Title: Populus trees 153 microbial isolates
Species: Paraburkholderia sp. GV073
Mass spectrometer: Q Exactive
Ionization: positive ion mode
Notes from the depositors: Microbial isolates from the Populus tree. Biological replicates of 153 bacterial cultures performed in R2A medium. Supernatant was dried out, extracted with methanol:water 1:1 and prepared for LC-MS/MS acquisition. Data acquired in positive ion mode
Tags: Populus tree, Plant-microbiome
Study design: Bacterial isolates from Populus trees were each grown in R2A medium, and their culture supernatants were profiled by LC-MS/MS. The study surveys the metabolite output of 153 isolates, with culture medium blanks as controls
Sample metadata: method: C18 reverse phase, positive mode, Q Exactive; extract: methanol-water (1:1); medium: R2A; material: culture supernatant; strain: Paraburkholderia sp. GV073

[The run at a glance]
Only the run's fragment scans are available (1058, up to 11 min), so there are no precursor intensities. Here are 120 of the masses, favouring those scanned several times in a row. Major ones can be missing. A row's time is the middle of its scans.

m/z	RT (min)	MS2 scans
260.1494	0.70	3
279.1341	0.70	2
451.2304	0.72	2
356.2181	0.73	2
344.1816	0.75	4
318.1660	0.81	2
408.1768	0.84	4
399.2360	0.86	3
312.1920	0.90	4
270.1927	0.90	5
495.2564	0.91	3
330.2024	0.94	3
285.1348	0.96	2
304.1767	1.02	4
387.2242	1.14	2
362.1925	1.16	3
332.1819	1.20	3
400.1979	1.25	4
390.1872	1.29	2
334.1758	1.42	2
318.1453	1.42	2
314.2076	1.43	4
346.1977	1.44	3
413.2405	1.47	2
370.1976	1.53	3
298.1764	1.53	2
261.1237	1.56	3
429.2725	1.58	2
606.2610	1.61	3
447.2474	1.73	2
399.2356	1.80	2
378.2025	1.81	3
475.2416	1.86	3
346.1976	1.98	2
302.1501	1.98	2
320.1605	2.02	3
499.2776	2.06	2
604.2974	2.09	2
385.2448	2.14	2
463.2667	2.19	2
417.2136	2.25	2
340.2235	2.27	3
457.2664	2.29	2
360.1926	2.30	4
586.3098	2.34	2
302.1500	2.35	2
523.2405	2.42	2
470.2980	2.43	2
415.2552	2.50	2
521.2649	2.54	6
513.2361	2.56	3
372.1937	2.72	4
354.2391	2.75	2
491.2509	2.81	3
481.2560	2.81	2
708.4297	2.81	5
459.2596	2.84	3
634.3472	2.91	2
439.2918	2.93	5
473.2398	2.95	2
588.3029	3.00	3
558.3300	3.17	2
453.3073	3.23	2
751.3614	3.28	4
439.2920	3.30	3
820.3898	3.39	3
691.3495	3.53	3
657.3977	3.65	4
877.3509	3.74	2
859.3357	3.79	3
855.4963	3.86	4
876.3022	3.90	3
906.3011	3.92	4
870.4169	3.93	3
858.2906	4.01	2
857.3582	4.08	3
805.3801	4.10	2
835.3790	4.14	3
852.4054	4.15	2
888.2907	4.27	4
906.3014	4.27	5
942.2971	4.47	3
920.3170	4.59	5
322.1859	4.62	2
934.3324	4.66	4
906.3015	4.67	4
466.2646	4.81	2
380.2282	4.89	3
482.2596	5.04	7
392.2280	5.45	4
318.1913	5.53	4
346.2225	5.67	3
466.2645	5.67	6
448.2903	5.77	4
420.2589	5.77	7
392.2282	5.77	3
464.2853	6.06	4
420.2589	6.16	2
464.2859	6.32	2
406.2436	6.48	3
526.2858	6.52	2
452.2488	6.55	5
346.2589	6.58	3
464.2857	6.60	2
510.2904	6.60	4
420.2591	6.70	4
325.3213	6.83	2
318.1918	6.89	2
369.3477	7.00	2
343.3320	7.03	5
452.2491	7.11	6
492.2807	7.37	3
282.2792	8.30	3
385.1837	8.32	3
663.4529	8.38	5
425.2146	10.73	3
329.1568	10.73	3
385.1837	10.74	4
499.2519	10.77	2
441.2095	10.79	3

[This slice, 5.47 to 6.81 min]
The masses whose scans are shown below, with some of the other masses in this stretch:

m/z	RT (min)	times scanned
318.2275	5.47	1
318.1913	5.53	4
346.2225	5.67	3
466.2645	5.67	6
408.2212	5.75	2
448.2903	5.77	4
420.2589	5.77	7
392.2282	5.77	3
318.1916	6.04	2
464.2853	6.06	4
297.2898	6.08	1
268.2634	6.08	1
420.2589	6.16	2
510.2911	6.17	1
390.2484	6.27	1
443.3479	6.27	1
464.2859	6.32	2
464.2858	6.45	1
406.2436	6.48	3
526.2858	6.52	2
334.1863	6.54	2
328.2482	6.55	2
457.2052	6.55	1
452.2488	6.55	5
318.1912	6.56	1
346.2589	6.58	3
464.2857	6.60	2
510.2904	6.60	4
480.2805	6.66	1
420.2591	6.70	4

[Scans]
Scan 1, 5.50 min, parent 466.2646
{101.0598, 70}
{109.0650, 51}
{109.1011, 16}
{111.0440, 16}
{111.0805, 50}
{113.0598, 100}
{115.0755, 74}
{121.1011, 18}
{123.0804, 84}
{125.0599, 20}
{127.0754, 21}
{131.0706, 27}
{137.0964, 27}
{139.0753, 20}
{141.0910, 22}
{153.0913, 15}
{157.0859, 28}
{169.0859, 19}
C21H40NO10+; most likely C21H36O10 as [M+NH4]+. No structure assigned. (p = 0.90).
Peak assignments: m/z 169.0859 C9H13O3+; m/z 157.0859 C8H13O3+; m/z 153.0913 C9H13O2+; m/z 141.0910 C8H13O2+; m/z 139.0753 C8H11O2+; m/z 137.0964 C9H13O+; m/z 131.0706 C6H11O3+; m/z 127.0754 C7H11O2+; m/z 125.0599 C7H9O2+; m/z 123.0804 C8H11O+; m/z 121.1011 C9H13+; m/z 115.0755 C6H11O2+; m/z 113.0598 C6H9O2+; m/z 111.0805 C7H11O+; m/z 111.0440 C6H7O2+; m/z 109.1011 C8H13+; m/z 109.0650 C7H9O+; m/z 101.0598 C5H9O2+

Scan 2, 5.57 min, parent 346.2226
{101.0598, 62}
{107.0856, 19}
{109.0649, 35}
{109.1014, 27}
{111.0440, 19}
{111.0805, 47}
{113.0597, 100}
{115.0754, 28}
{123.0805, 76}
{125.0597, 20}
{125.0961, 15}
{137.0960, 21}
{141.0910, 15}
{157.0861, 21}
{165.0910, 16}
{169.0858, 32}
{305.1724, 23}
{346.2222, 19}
Ion formula probably C17H32NO6+. This spectrum alone may not be enough to confirm it. (p = 0.74).
Peak assignments: m/z 346.2222 precursor; m/z 169.0858 C9H13O3+; m/z 165.0910 C10H13O2+; m/z 157.0861 C8H13O3+; m/z 141.0910 C8H13O2+; m/z 137.0960 C9H13O+; m/z 125.0961 C8H13O+; m/z 125.0597 C7H9O2+; m/z 123.0805 C8H11O+; m/z 115.0754 C6H11O2+; m/z 113.0597 C6H9O2+; m/z 111.0805 C7H11O+; m/z 111.0440 C6H7O2+; m/z 109.1014 C8H13+; m/z 109.0649 C7H9O+; m/z 107.0856 C8H11+; m/z 101.0598 C5H9O2+

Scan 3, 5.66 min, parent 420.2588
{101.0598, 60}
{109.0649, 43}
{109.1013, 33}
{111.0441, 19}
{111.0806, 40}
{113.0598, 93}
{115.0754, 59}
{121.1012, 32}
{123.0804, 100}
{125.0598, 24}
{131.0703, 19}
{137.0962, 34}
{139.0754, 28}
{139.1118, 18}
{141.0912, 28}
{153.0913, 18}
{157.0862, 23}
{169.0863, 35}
C20H38NO8+; most likely C20H34O8 as [M+NH4]+. No structure assigned. (p = 0.89).
Peak assignments: m/z 169.0863 C9H13O3+; m/z 157.0862 C8H13O3+; m/z 153.0913 C9H13O2+; m/z 141.0912 C8H13O2+; m/z 139.1118 C9H15O+; m/z 139.0754 C8H11O2+; m/z 137.0962 C9H13O+; m/z 131.0703 C6H11O3+; m/z 125.0598 C7H9O2+; m/z 123.0804 C8H11O+; m/z 121.1012 C9H13+; m/z 115.0754 C6H11O2+; m/z 113.0598 C6H9O2+; m/z 111.0806 C7H11O+; m/z 111.0441 C6H7O2+; m/z 109.1013 C8H13+; m/z 109.0649 C7H9O+; m/z 101.0598 C5H9O2+

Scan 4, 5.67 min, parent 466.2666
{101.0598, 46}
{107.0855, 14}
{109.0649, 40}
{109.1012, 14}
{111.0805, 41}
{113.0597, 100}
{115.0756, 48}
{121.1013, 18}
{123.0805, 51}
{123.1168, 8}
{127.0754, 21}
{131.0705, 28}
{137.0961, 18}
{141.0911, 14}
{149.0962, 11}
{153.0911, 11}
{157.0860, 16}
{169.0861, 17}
C21H40NO10+; most likely C21H36O10 as [M+NH4]+. No structure assigned. (p = 0.90).
Peak assignments: m/z 169.0861 C9H13O3+; m/z 157.0860 C8H13O3+; m/z 153.0911 C9H13O2+; m/z 149.0962 C10H13O+; m/z 141.0911 C8H13O2+; m/z 137.0961 C9H13O+; m/z 131.0705 C6H11O3+; m/z 127.0754 C7H11O2+; m/z 123.1168 C9H15+; m/z 123.0805 C8H11O+; m/z 121.1013 C9H13+; m/z 115.0756 C6H11O2+; m/z 113.0597 C6H9O2+; m/z 111.0805 C7H11O+; m/z 109.1012 C8H13+; m/z 109.0649 C7H9O+; m/z 107.0855 C8H11+; m/z 101.0598 C5H9O2+

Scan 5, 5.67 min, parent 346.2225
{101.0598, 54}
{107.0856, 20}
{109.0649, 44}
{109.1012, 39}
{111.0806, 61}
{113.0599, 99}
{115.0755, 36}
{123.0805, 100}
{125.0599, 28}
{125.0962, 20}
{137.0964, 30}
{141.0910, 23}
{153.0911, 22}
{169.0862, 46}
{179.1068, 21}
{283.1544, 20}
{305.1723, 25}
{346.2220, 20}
Ion formula probably C17H32NO6+. This spectrum alone may not be enough to confirm it. (p = 0.69).
Peak assignments: m/z 346.2220 precursor; m/z 283.1544 C15H23O5+; m/z 179.1068 C11H15O2+; m/z 169.0862 C9H13O3+; m/z 153.0911 C9H13O2+; m/z 141.0910 C8H13O2+; m/z 137.0964 C9H13O+; m/z 125.0962 C8H13O+; m/z 125.0599 C7H9O2+; m/z 123.0805 C8H11O+; m/z 115.0755 C6H11O2+; m/z 113.0599 C6H9O2+; m/z 111.0806 C7H11O+; m/z 109.1012 C8H13+; m/z 109.0649 C7H9O+; m/z 107.0856 C8H11+; m/z 101.0598 C5H9O2+

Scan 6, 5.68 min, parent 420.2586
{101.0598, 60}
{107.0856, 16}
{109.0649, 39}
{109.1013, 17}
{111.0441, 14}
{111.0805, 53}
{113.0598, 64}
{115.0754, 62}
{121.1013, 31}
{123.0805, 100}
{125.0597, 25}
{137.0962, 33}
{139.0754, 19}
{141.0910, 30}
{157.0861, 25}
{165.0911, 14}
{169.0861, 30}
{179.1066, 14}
C20H38NO8+; most likely C20H34O8 as [M+NH4]+. No structure assigned. (p = 0.88).
Peak assignments: m/z 179.1066 C11H15O2+; m/z 169.0861 C9H13O3+; m/z 165.0911 C10H13O2+; m/z 157.0861 C8H13O3+; m/z 141.0910 C8H13O2+; m/z 139.0754 C8H11O2+; m/z 137.0962 C9H13O+; m/z 125.0597 C7H9O2+; m/z 123.0805 C8H11O+; m/z 121.1013 C9H13+; m/z 115.0754 C6H11O2+; m/z 113.0598 C6H9O2+; m/z 111.0805 C7H11O+; m/z 111.0441 C6H7O2+; m/z 109.1013 C8H13+; m/z 109.0649 C7H9O+; m/z 107.0856 C8H11+; m/z 101.0598 C5H9O2+

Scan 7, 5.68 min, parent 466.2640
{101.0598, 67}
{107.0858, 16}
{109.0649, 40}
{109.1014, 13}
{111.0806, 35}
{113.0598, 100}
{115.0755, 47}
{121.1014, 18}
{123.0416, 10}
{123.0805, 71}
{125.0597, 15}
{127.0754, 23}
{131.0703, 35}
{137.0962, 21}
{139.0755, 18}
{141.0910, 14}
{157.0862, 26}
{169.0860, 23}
C21H40NO10+; most likely C21H36O10 as [M+NH4]+. No structure assigned. (p = 0.90).
Peak assignments: m/z 169.0860 C9H13O3+; m/z 157.0862 C8H13O3+; m/z 141.0910 C8H13O2+; m/z 139.0755 C8H11O2+; m/z 137.0962 C9H13O+; m/z 131.0703 C6H11O3+; m/z 127.0754 C7H11O2+; m/z 125.0597 C7H9O2+; m/z 123.0805 C8H11O+; m/z 121.1014 C9H13+; m/z 115.0755 C6H11O2+; m/z 113.0598 C6H9O2+; m/z 111.0806 C7H11O+; m/z 109.1014 C8H13+; m/z 109.0649 C7H9O+; m/z 107.0858 C8H11+; m/z 101.0598 C5H9O2+

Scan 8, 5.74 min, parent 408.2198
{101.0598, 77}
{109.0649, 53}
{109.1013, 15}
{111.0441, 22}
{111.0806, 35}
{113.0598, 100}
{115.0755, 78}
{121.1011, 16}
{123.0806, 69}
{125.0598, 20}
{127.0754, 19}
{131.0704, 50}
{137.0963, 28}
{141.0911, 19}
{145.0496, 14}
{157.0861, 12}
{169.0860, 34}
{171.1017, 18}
Candidate ion formulas, none certain: C22H34NO4S+ 0.79. The first would be C22H33NO4S as [M+H]+. If C22H34NO4S+: fragment formulas: 171.1017 C9H15O3+, 169.0860 C9H13O3+, 157.0861 C8H13O3+, 145.0496 C6H9O4+, 141.0911 C8H13O2+, 137.0963 C9H13O+, 131.0704 C6H11O3+, 127.0754 C7H11O2+, 125.0598 C7H9O2+, 123.0806 C8H11O+, 121.1011 C9H13+, 115.0755 C6H11O2+, 113.0598 C6H9O2+, 111.0806 C7H11O+, 111.0441 C6H7O2+, 109.1013 C8H13+, 109.0649 C7H9O+, 101.0598 C5H9O2+. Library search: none.

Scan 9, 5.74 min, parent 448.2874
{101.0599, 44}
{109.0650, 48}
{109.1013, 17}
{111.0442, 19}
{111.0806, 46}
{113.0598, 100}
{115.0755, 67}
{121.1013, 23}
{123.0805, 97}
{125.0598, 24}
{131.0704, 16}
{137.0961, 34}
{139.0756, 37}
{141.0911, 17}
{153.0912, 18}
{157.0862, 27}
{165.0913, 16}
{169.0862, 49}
Candidate ion formulas, none certain: C26H42NO3S+ 0.86. If C26H42NO3S+: assigned product ions: 169.0862 C9H13O3+, 165.0913 C10H13O2+, 157.0862 C8H13O3+, 153.0912 C9H13O2+, 141.0911 C8H13O2+, 139.0756 C8H11O2+, 137.0961 C9H13O+, 131.0704 C6H11O3+, 125.0598 C7H9O2+, 123.0805 C8H11O+, 121.1013 C9H13+, 115.0755 C6H11O2+, 113.0598 C6H9O2+, 111.0806 C7H11O+, 111.0442 C6H7O2+, 109.1013 C8H13+, 109.0650 C7H9O+, 101.0599 C5H9O2+. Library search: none.

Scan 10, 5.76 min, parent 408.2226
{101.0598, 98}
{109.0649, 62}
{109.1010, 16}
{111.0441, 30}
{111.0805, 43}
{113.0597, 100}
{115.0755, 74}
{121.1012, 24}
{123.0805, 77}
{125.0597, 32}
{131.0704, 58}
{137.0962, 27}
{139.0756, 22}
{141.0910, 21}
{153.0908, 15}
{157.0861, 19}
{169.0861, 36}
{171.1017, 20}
C18H34NO9+; most likely C18H30O9 as [M+NH4]+. No structure assigned. (p = 0.76).
Peak assignments: m/z 171.1017 C9H15O3+; m/z 169.0861 C9H13O3+; m/z 157.0861 C8H13O3+; m/z 153.0908 C9H13O2+; m/z 141.0910 C8H13O2+; m/z 139.0756 C8H11O2+; m/z 137.0962 C9H13O+; m/z 131.0704 C6H11O3+; m/z 125.0597 C7H9O2+; m/z 123.0805 C8H11O+; m/z 121.1012 C9H13+; m/z 115.0755 C6H11O2+; m/z 113.0597 C6H9O2+; m/z 111.0805 C7H11O+; m/z 111.0441 C6H7O2+; m/z 109.1010 C8H13+; m/z 109.0649 C7H9O+; m/z 101.0598 C5H9O2+

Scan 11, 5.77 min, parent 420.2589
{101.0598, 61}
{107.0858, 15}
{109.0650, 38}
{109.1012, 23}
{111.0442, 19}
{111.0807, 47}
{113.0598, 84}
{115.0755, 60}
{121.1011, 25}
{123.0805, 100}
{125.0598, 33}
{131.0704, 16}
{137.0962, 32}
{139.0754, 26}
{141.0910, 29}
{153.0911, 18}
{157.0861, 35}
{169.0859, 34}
C20H38NO8+; most likely C20H34O8 as [M+NH4]+. No structure assigned. (p = 0.89).
Peak assignments: m/z 169.0859 C9H13O3+; m/z 157.0861 C8H13O3+; m/z 153.0911 C9H13O2+; m/z 141.0910 C8H13O2+; m/z 139.0754 C8H11O2+; m/z 137.0962 C9H13O+; m/z 131.0704 C6H11O3+; m/z 125.0598 C7H9O2+; m/z 123.0805 C8H11O+; m/z 121.1011 C9H13+; m/z 115.0755 C6H11O2+; m/z 113.0598 C6H9O2+; m/z 111.0807 C7H11O+; m/z 111.0442 C6H7O2+; m/z 109.1012 C8H13+; m/z 109.0650 C7H9O+; m/z 107.0858 C8H11+; m/z 101.0598 C5H9O2+

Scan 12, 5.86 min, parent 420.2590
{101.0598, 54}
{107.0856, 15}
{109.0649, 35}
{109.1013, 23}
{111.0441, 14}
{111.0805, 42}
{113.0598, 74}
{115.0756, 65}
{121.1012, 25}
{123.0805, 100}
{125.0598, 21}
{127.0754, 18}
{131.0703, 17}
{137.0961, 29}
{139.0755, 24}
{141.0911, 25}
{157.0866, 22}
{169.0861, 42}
C20H38NO8+; most likely C20H34O8 as [M+NH4]+. No structure assigned. (p = 0.89).
Peak assignments: m/z 169.0861 C9H13O3+; m/z 157.0866 C8H13O3+; m/z 141.0911 C8H13O2+; m/z 139.0755 C8H11O2+; m/z 137.0961 C9H13O+; m/z 131.0703 C6H11O3+; m/z 127.0754 C7H11O2+; m/z 125.0598 C7H9O2+; m/z 123.0805 C8H11O+; m/z 121.1012 C9H13+; m/z 115.0756 C6H11O2+; m/z 113.0598 C6H9O2+; m/z 111.0805 C7H11O+; m/z 111.0441 C6H7O2+; m/z 109.1013 C8H13+; m/z 109.0649 C7H9O+; m/z 107.0856 C8H11+; m/z 101.0598 C5H9O2+

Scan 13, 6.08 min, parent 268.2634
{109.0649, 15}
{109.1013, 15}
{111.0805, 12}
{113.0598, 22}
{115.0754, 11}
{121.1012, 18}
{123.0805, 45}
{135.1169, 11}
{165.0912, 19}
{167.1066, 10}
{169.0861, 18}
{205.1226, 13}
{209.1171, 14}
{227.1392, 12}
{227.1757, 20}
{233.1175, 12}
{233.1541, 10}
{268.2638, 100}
Ion formula probably C17H34NO+.

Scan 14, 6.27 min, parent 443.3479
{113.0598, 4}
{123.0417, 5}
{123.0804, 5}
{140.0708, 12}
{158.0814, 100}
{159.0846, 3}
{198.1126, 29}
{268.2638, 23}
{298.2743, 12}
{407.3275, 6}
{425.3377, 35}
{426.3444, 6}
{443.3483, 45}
Ion formula probably C24H47N2O5+. (p = 0.58).
Peak assignments: m/z 443.3483 precursor; m/z 425.3377 C24H45N2O4+ loss of H2O; m/z 407.3275 C24H43N2O3+ loss of 2 H2O; m/z 298.2743 C18H36NO2+; m/z 268.2638 C17H34NO+; m/z 198.1126 C10H16NO3+; m/z 158.0814 C7H12NO3+; m/z 140.0708 C7H10NO2+; m/z 123.0804 C8H11O+

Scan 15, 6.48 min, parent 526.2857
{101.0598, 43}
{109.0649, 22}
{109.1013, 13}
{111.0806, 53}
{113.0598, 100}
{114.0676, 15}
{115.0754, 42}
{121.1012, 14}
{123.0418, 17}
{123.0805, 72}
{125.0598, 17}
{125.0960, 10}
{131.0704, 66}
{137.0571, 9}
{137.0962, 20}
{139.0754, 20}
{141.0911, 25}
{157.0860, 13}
Candidate ion formulas, none certain: C23H44NO12+ 0.77. The first would be C23H40O12 as [M+NH4]+. If C23H44NO12+: fragments: 157.0860 C8H13O3+, 141.0911 C8H13O2+, 139.0754 C8H11O2+, 137.0962 C9H13O+, 131.0704 C6H11O3+, 125.0960 C8H13O+, 125.0598 C7H9O2+, 123.0805 C8H11O+, 121.1012 C9H13+, 115.0754 C6H11O2+, 113.0598 C6H9O2+, 111.0806 C7H11O+, 109.1013 C8H13+, 109.0649 C7H9O+, 101.0598 C5H9O2+. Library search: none.

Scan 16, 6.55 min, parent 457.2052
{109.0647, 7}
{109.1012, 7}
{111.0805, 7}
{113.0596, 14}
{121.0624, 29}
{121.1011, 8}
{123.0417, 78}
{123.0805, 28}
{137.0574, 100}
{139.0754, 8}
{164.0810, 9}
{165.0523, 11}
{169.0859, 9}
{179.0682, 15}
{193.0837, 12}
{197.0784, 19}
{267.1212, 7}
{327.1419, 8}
C20H34NaO10+; most likely C20H34O10 as [M+Na]+. No structure assigned. (p = 0.81).
Peak assignments: m/z 327.1419 C14H24NaO7+; m/z 267.1212 C12H20NaO5+; m/z 197.0784 C8H14NaO4+; m/z 193.0837 C9H14NaO3+; m/z 179.0682 C8H12NaO3+; m/z 169.0859 C9H13O3+; m/z 165.0523 C7H10NaO3+; m/z 139.0754 C8H11O2+; m/z 137.0574 C6H10NaO2+; m/z 123.0805 C8H11O+; m/z 123.0417 C5H8NaO2+; m/z 121.1011 C9H13+; m/z 121.0624 C6H10NaO+; m/z 113.0596 C6H9O2+; m/z 111.0805 C7H11O+; m/z 109.1012 C8H13+; m/z 109.0647 C7H9O+

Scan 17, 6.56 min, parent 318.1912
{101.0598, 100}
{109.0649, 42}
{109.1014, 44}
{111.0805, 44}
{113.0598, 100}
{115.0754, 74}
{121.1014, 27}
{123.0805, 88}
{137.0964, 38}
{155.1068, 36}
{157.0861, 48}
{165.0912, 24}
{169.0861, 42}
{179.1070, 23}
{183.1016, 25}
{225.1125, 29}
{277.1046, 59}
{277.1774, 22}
C15H28NO6+; most likely C15H24O6 as [M+NH4]+. No structure assigned. (p = 0.88).
Peak assignments: m/z 225.1125 C12H17O4+; m/z 183.1016 C10H15O3+; m/z 169.0861 C9H13O3+; m/z 165.0912 C10H13O2+; m/z 157.0861 C8H13O3+; m/z 155.1068 C9H15O2+; m/z 137.0964 C9H13O+; m/z 123.0805 C8H11O+; m/z 121.1014 C9H13+; m/z 115.0754 C6H11O2+; m/z 113.0598 C6H9O2+; m/z 111.0805 C7H11O+; m/z 109.1014 C8H13+; m/z 109.0649 C7H9O+; m/z 101.0598 C5H9O2+

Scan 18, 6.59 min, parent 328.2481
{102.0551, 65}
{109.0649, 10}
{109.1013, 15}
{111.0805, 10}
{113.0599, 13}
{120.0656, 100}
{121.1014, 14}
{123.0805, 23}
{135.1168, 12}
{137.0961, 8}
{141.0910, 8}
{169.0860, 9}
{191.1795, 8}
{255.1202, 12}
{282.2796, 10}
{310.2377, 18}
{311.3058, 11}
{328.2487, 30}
Composition C18H34NO4+; not identified further. (p = 1.00). Likely class: Carboxylic acids and derivatives.
Peak assignments: m/z 328.2487 precursor; m/z 310.2377 C18H32NO3+ loss of H2O; m/z 191.1795 C14H23+; m/z 169.0860 C9H13O3+; m/z 141.0910 C8H13O2+; m/z 137.0961 C9H13O+; m/z 135.1168 C10H15+; m/z 123.0805 C8H11O+; m/z 121.1014 C9H13+; m/z 120.0656 C4H10NO3+; m/z 113.0599 C6H9O2+; m/z 111.0805 C7H11O+; m/z 109.1013 C8H13+; m/z 109.0649 C7H9O+; m/z 102.0551 C4H8NO2+

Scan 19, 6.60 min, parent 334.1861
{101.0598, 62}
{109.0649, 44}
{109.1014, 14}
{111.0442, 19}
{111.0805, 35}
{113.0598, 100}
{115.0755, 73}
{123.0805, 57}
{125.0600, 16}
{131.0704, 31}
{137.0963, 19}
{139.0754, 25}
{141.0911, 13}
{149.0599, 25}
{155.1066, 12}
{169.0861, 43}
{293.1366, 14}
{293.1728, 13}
C15H28NO7+; most likely C15H24O7 as [M+NH4]+. No structure assigned. (p = 0.88).
Peak assignments: m/z 169.0861 C9H13O3+; m/z 155.1066 C9H15O2+; m/z 149.0599 C9H9O2+; m/z 141.0911 C8H13O2+; m/z 139.0754 C8H11O2+; m/z 137.0963 C9H13O+; m/z 131.0704 C6H11O3+; m/z 125.0600 C7H9O2+; m/z 123.0805 C8H11O+; m/z 115.0755 C6H11O2+; m/z 113.0598 C6H9O2+; m/z 111.0805 C7H11O+; m/z 111.0442 C6H7O2+; m/z 109.1014 C8H13+; m/z 109.0649 C7H9O+; m/z 101.0598 C5H9O2+

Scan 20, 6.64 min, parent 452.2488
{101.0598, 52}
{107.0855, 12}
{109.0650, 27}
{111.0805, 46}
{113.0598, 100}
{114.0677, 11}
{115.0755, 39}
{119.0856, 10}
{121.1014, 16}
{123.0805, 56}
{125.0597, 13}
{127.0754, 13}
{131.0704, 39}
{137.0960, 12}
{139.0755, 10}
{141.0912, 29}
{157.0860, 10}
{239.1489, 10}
Comes out with scan 16, and the two masses fit one molecule, C20H34O10, as [M+Na]+ there and [M+NH4]+ here. So this ion is probably C20H38NO10+.
Peak assignments: m/z 239.1489 C10H23O6+; m/z 157.0860 C8H13O3+; m/z 141.0912 C8H13O2+; m/z 139.0755 C8H11O2+; m/z 137.0960 C9H13O+; m/z 131.0704 C6H11O3+; m/z 127.0754 C7H11O2+; m/z 125.0597 C7H9O2+; m/z 123.0805 C8H11O+; m/z 121.1014 C9H13+; m/z 119.0856 C9H11+; m/z 115.0755 C6H11O2+; m/z 113.0598 C6H9O2+; m/z 111.0805 C7H11O+; m/z 109.0650 C7H9O+; m/z 107.0855 C8H11+; m/z 101.0598 C5H9O2+

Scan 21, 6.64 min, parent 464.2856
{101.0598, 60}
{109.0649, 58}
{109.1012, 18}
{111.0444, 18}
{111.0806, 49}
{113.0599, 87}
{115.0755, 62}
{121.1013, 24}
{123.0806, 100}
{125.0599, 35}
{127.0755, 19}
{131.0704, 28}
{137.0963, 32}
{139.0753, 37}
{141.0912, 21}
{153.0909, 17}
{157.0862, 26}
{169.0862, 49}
C22H42NO9+; most likely C22H38O9 as [M+NH4]+. No structure assigned. (p = 0.90).
Peak assignments: m/z 169.0862 C9H13O3+; m/z 157.0862 C8H13O3+; m/z 153.0909 C9H13O2+; m/z 141.0912 C8H13O2+; m/z 139.0753 C8H11O2+; m/z 137.0963 C9H13O+; m/z 131.0704 C6H11O3+; m/z 127.0755 C7H11O2+; m/z 125.0599 C7H9O2+; m/z 123.0806 C8H11O+; m/z 121.1013 C9H13+; m/z 115.0755 C6H11O2+; m/z 113.0599 C6H9O2+; m/z 111.0806 C7H11O+; m/z 111.0444 C6H7O2+; m/z 109.1012 C8H13+; m/z 109.0649 C7H9O+; m/z 101.0598 C5H9O2+

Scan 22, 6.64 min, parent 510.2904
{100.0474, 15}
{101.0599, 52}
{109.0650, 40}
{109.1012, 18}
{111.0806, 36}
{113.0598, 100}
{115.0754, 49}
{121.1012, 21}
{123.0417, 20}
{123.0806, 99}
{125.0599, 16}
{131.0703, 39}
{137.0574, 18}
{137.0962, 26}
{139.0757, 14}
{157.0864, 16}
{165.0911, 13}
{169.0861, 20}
Ion formula probably C23H44NO11+. Another ion of the same compound would help confirm this. (p = 0.56).
Peak assignments: m/z 169.0861 C9H13O3+; m/z 165.0911 C10H13O2+; m/z 157.0864 C8H13O3+; m/z 139.0757 C8H11O2+; m/z 137.0962 C9H13O+; m/z 131.0703 C6H11O3+; m/z 125.0599 C7H9O2+; m/z 123.0806 C8H11O+; m/z 121.1012 C9H13+; m/z 115.0754 C6H11O2+; m/z 113.0598 C6H9O2+; m/z 111.0806 C7H11O+; m/z 109.1012 C8H13+; m/z 109.0650 C7H9O+; m/z 101.0599 C5H9O2+

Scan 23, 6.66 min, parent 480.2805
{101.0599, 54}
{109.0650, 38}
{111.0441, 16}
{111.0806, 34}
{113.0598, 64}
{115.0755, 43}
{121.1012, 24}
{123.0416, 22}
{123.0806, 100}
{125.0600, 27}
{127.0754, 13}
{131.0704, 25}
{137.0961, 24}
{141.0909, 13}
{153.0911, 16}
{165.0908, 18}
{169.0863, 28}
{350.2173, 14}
Candidate ion formulas, none certain: C22H42NO10+ 0.86. The first would be C22H38O10 as [M+NH4]+. If C22H42NO10+: assigned product ions: 350.2173 C16H32NO7+, 169.0863 C9H13O3+, 165.0908 C10H13O2+, 153.0911 C9H13O2+, 141.0909 C8H13O2+, 137.0961 C9H13O+, 131.0704 C6H11O3+, 127.0754 C7H11O2+, 125.0600 C7H9O2+, 123.0806 C8H11O+, 121.1012 C9H13+, 115.0755 C6H11O2+, 113.0598 C6H9O2+, 111.0806 C7H11O+, 111.0441 C6H7O2+, 109.0650 C7H9O+, 101.0599 C5H9O2+. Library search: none.

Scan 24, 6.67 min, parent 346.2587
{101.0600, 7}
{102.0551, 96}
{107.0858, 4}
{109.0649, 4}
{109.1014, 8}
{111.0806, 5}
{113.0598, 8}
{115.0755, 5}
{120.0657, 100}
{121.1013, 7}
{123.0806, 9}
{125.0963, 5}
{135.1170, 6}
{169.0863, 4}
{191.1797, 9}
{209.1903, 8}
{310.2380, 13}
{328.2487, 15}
C18H36NO5+; most likely C18H35NO5 as [M+H]+. No structure assigned. (p = 0.96). Likely class: Carboxylic acids and derivatives.
Peak assignments: m/z 328.2487 C18H34NO4+ loss of H2O; m/z 310.2380 C18H32NO3+ loss of 2 H2O; m/z 209.1903 C14H25O+; m/z 169.0863 C9H13O3+; m/z 135.1170 C10H15+; m/z 125.0963 C8H13O+; m/z 123.0806 C8H11O+; m/z 121.1013 C9H13+; m/z 120.0657 C4H10NO3+; m/z 115.0755 C6H11O2+; m/z 113.0598 C6H9O2+; m/z 111.0806 C7H11O+; m/z 109.1014 C8H13+; m/z 109.0649 C7H9O+; m/z 102.0551 C4H8NO2+; m/z 101.0600 C5H9O2+

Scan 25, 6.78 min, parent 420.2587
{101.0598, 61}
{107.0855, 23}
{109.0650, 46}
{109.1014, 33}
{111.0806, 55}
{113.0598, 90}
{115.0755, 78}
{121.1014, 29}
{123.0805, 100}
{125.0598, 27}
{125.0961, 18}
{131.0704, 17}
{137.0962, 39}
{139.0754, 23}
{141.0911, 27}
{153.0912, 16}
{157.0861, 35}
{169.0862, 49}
C20H38NO8+; most likely C20H34O8 as [M+NH4]+. No structure assigned. (p = 0.88).
Peak assignments: m/z 169.0862 C9H13O3+; m/z 157.0861 C8H13O3+; m/z 153.0912 C9H13O2+; m/z 141.0911 C8H13O2+; m/z 139.0754 C8H11O2+; m/z 137.0962 C9H13O+; m/z 131.0704 C6H11O3+; m/z 125.0961 C8H13O+; m/z 125.0598 C7H9O2+; m/z 123.0805 C8H11O+; m/z 121.1014 C9H13+; m/z 115.0755 C6H11O2+; m/z 113.0598 C6H9O2+; m/z 111.0806 C7H11O+; m/z 109.1014 C8H13+; m/z 109.0650 C7H9O+; m/z 107.0855 C8H11+; m/z 101.0598 C5H9O2+

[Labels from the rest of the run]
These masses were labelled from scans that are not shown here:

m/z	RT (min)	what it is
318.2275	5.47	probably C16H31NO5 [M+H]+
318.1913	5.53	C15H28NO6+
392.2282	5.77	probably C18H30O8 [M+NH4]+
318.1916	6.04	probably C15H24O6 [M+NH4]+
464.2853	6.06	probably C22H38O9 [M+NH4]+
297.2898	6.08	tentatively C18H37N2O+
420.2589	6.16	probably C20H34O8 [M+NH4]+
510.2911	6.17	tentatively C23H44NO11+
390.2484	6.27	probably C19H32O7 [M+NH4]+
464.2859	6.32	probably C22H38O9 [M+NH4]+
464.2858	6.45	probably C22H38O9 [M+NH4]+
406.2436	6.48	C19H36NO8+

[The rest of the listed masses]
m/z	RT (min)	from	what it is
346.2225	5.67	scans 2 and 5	tentatively C17H32NO6+
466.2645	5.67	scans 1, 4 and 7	probably C21H36O10 [M+NH4]+
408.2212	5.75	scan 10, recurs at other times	probably C18H30O9 [M+NH4]+ (perhaps background, or a peak's tail)
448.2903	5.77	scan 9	unknown
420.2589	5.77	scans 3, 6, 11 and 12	probably C20H34O8 [M+NH4]+
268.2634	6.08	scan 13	tentatively C17H34NO+
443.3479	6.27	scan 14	tentatively C24H47N2O5+
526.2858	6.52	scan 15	unknown
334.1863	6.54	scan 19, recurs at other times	probably C15H24O7 [M+NH4]+ (perhaps background, or a peak's tail)
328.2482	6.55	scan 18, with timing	probably [M+H-H2O]+ of the molecule that gives 346.2589 (C18H35NO5)
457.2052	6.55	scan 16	probably C20H34O10 [M+Na]+
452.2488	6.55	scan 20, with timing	probably [M+NH4]+ of the molecule that gives 457.2052 (C20H34O10)
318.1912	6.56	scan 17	probably C15H24O6 [M+NH4]+
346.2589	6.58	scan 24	probably C18H35NO5 [M+H]+
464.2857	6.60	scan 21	probably C22H38O9 [M+NH4]+
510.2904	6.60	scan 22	tentatively C23H44NO11+
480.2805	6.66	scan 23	unknown
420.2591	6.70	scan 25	probably C20H34O8 [M+NH4]+

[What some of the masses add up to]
- At 6.55 min, 2 masses probably come from one molecule, C20H34O10: 457.2052 [M+Na]+ and 452.2488 [M+NH4]+.
- At 6.58 min, 2 masses probably come from one molecule, C18H35NO5: 346.2589 [M+H]+ and 328.2482 [M+H-H2O]+.